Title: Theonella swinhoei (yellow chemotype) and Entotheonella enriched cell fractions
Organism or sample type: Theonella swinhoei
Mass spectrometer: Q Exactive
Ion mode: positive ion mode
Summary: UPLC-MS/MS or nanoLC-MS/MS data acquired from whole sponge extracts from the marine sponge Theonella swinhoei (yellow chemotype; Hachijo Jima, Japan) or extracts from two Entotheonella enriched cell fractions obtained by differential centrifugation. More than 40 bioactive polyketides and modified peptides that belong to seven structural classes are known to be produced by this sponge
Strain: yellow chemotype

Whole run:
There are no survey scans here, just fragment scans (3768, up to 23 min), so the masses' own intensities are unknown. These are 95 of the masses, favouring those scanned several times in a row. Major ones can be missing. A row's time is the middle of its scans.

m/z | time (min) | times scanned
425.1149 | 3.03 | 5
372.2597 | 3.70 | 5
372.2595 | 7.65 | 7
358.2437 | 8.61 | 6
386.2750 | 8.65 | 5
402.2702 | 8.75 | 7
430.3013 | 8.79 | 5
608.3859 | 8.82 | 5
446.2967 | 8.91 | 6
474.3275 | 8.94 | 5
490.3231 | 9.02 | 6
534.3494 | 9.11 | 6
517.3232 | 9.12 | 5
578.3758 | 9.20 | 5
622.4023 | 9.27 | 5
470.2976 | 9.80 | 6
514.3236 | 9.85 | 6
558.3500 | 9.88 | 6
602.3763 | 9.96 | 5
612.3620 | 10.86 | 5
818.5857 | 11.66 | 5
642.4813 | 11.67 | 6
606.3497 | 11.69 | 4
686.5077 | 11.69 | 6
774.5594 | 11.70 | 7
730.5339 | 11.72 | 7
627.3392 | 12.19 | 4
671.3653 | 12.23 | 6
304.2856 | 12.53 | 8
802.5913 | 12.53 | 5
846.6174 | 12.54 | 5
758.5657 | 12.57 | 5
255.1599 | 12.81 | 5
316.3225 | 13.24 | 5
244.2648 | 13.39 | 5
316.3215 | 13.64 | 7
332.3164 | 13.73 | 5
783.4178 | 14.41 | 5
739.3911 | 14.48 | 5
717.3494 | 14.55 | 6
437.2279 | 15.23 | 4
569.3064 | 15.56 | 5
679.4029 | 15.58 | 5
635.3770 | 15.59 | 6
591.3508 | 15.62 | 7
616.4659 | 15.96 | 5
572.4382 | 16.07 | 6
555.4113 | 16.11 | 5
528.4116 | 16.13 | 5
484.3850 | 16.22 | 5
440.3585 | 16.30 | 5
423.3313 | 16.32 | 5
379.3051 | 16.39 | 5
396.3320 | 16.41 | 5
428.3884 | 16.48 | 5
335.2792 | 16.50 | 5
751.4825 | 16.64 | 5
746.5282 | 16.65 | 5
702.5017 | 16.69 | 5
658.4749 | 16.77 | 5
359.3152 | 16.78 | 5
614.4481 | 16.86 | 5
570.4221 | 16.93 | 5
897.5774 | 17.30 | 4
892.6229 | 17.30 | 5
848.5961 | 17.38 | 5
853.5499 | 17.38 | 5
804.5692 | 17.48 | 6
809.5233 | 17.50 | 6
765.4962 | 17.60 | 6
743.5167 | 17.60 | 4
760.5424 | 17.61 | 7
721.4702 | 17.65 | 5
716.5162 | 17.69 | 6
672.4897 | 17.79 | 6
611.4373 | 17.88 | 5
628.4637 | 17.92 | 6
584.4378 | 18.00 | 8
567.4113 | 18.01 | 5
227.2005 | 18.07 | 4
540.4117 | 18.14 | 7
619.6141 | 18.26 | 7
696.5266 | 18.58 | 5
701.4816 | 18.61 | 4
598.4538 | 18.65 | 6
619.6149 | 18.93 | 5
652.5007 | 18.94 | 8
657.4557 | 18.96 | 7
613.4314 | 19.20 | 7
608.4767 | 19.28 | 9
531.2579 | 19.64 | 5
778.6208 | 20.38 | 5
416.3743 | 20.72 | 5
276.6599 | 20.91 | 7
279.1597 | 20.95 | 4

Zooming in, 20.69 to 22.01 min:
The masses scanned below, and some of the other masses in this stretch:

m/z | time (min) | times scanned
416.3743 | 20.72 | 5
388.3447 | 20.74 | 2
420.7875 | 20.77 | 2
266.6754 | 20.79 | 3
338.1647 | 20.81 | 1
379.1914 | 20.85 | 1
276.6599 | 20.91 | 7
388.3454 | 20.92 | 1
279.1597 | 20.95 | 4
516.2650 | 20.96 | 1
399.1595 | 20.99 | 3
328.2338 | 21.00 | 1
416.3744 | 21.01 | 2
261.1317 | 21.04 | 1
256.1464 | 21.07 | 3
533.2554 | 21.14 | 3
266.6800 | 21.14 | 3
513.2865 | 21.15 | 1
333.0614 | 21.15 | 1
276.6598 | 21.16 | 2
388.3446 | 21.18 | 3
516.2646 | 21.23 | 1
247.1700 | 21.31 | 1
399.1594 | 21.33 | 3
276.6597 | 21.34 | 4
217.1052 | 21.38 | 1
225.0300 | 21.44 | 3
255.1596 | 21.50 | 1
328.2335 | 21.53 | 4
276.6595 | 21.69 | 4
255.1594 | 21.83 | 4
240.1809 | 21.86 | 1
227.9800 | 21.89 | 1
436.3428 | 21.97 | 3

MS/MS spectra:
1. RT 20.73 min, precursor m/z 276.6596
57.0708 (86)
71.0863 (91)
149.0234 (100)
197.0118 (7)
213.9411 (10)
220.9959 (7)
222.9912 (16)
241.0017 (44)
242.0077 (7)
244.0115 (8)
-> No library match. Formula: undetermined. Fragments with one fitting formula: 71.0863 C5H11+, 57.0708 C4H9+.

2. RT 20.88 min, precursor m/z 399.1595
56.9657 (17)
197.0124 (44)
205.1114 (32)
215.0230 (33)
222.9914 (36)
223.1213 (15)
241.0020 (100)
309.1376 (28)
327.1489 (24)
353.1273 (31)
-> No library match. Formula: undetermined.

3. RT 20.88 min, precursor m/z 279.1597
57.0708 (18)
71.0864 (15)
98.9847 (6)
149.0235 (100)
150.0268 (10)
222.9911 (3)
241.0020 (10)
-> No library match. Tentative formulas, best first: C16H23O4+, score 0.65. The first would be C16H22O4 as [M+H]+. Assuming C16H23O4+: assigned ions: 149.0235 C8H5O3+, 71.0864 C5H11+, 57.0708 C4H9+.

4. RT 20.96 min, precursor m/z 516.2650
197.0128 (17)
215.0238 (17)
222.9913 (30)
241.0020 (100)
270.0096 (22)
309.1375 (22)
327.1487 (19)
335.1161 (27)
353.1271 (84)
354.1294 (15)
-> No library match. Formula: undetermined.

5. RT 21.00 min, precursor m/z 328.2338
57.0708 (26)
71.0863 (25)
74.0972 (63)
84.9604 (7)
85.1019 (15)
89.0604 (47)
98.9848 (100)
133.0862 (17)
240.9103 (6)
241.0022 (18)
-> Best ion formula, uncertain: C14H34NO7+.
Peaks: 57.0708 C4H9+ | 71.0863 C5H11+ | 85.1019 C6H13+ | 89.0604 C4H9O2+

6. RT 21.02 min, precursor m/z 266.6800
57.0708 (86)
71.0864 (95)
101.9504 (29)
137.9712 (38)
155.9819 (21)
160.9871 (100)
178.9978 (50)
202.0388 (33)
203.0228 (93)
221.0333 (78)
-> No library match. Formula: undetermined. Fragments with one fitting formula: 57.0708 C4H9+.

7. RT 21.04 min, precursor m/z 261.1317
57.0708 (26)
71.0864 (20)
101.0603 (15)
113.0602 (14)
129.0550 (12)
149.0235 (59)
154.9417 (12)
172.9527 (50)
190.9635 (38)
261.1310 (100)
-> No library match. Formula: undetermined. Fragments with one fitting formula: 71.0864 C5H11+, 57.0708 C4H9+.

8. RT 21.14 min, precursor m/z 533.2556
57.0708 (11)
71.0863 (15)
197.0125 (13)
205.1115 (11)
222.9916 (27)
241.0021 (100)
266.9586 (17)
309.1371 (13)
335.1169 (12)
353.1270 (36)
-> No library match. Formula: undetermined. Fragments with one fitting formula: 71.0863 C5H11+, 57.0708 C4H9+.

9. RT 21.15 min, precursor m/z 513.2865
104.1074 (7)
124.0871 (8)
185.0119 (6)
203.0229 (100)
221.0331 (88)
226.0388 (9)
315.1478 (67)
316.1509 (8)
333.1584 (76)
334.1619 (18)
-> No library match. Formula: undetermined. Fragments with one fitting formula: 124.0871 C6H10N3+, 104.1074 C5H14NO+.

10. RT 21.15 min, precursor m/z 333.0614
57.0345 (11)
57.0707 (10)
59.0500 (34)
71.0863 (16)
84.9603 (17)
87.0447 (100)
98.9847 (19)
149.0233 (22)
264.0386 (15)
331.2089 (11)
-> Best ion formula, uncertain: C16H13O8+.
Peaks: 57.0345 C3H5O+ | 87.0447 C4H7O2+ | 149.0233 C8H5O3+

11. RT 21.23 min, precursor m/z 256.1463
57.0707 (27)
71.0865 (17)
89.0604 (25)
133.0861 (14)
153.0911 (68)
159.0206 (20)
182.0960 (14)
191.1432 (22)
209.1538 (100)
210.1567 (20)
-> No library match. Formula: undetermined. Fragments with one fitting formula: 71.0865 C5H11+, 57.0707 C4H9+.

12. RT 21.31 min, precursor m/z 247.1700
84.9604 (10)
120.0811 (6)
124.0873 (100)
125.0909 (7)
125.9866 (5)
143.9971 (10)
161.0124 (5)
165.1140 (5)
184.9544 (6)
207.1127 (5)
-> Possibly a dimer of the ion at 124.0873. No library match. Formula: undetermined.

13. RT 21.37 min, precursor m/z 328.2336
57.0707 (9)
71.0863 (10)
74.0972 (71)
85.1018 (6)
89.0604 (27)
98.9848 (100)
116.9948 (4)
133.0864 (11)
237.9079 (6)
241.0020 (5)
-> Best ion formula, uncertain: C14H34NO7+.
Peaks: 57.0707 C4H9+ | 71.0863 C5H11+ | 85.1018 C6H13+ | 89.0604 C4H9O2+

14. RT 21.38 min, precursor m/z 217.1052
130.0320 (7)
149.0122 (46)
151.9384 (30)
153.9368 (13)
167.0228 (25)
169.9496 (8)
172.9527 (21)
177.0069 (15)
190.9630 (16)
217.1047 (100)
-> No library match. Formula: undetermined.

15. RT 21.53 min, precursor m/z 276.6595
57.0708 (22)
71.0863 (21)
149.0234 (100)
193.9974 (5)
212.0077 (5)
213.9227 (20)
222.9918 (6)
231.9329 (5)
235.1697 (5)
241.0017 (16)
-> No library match. Formula: undetermined. Fragments with one fitting formula: 71.0863 C5H11+, 57.0708 C4H9+.

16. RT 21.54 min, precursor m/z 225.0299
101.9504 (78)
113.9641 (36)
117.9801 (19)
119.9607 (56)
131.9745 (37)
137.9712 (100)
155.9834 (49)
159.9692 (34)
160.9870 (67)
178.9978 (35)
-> Reads as inorganic or metal-containing ion.

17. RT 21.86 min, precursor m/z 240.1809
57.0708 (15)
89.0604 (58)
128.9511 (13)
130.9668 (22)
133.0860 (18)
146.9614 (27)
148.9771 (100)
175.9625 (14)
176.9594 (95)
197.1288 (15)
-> Best ion formula, uncertain: C10H26NO5+. This spectrum alone may not be enough to confirm it. Much of the strong signal is not assigned to this ion.

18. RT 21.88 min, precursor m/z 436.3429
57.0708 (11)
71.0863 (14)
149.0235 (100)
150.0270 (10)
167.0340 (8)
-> C26H46NO4+; most likely C26H42O4 as [M+NH4]+. No structure assigned. Class: Benzene and substituted derivatives.
Peaks: 57.0708 C4H9+ | 71.0863 C5H11+ | 149.0235 C8H5O3+ | 167.0340 C8H7O4+
Possible structures for C26H42O4 [M+NH4]+ (probability): Dinonyl phthalate, CCCCCCCCCOC(=O)c1ccccc1C(=O)OCCCCCCCCC (0.11) | Octyl decyl phthalate, CCCCCCCCCCOC(=O)c1ccccc1C(=O)OCCCCCCCC (0.05) | 1-O-heptyl 2-O-undecyl benzene-1,2-dicarboxylate, CCCCCCCCCCCOC(=O)c1ccccc1C(=O)OCCCCCCC (0.04) | bis(2-ethylheptyl) benzene-1,2-dicarboxylate, CCCCCC(CC)COC(=O)c1ccccc1C(=O)OCC(CC)CCCCC (0.03) | none of these (0.77)

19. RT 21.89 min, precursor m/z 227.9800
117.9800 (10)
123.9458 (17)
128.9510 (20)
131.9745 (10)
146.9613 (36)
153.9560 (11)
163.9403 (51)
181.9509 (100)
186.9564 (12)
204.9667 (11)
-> Reads as inorganic or metal-containing ion.

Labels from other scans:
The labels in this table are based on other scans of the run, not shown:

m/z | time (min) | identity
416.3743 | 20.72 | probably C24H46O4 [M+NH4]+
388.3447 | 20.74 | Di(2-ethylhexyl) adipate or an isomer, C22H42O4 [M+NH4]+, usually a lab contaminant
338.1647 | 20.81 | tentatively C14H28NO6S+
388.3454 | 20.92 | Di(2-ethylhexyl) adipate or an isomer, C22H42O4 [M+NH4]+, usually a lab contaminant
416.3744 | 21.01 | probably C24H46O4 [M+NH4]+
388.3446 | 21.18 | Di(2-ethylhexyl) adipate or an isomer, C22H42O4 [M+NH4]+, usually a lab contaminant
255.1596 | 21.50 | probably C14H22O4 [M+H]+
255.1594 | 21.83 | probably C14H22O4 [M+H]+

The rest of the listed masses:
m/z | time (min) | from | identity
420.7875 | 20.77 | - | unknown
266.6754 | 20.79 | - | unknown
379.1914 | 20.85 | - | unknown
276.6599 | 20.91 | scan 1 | unknown
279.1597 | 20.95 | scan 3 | unknown
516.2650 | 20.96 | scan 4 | unknown
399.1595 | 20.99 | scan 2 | unknown
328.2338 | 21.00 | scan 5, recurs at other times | tentatively C14H34NO7+ (perhaps background, or a peak's tail)
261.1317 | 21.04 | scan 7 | unknown
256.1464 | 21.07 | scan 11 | unknown
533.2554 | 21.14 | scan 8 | unknown
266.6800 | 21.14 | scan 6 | unknown
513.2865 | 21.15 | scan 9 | unknown
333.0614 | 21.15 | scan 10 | tentatively C16H13O8+
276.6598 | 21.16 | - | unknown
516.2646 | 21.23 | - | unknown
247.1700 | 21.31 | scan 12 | unknown
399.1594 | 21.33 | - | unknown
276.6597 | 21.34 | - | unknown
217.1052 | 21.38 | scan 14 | unknown
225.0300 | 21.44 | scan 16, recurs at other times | probably an inorganic or metal-containing ion (perhaps background, or a peak's tail)
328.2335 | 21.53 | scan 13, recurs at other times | tentatively C14H34NO7+ (perhaps background, or a peak's tail)
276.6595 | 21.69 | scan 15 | unknown
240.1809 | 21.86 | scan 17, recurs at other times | tentatively C10H26NO5+ (the spectrum may be mixed) (perhaps background, or a peak's tail)
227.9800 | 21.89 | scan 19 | probably an inorganic or metal-containing ion
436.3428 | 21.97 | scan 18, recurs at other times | probably C26H42O4 [M+NH4]+ (perhaps background, or a peak's tail)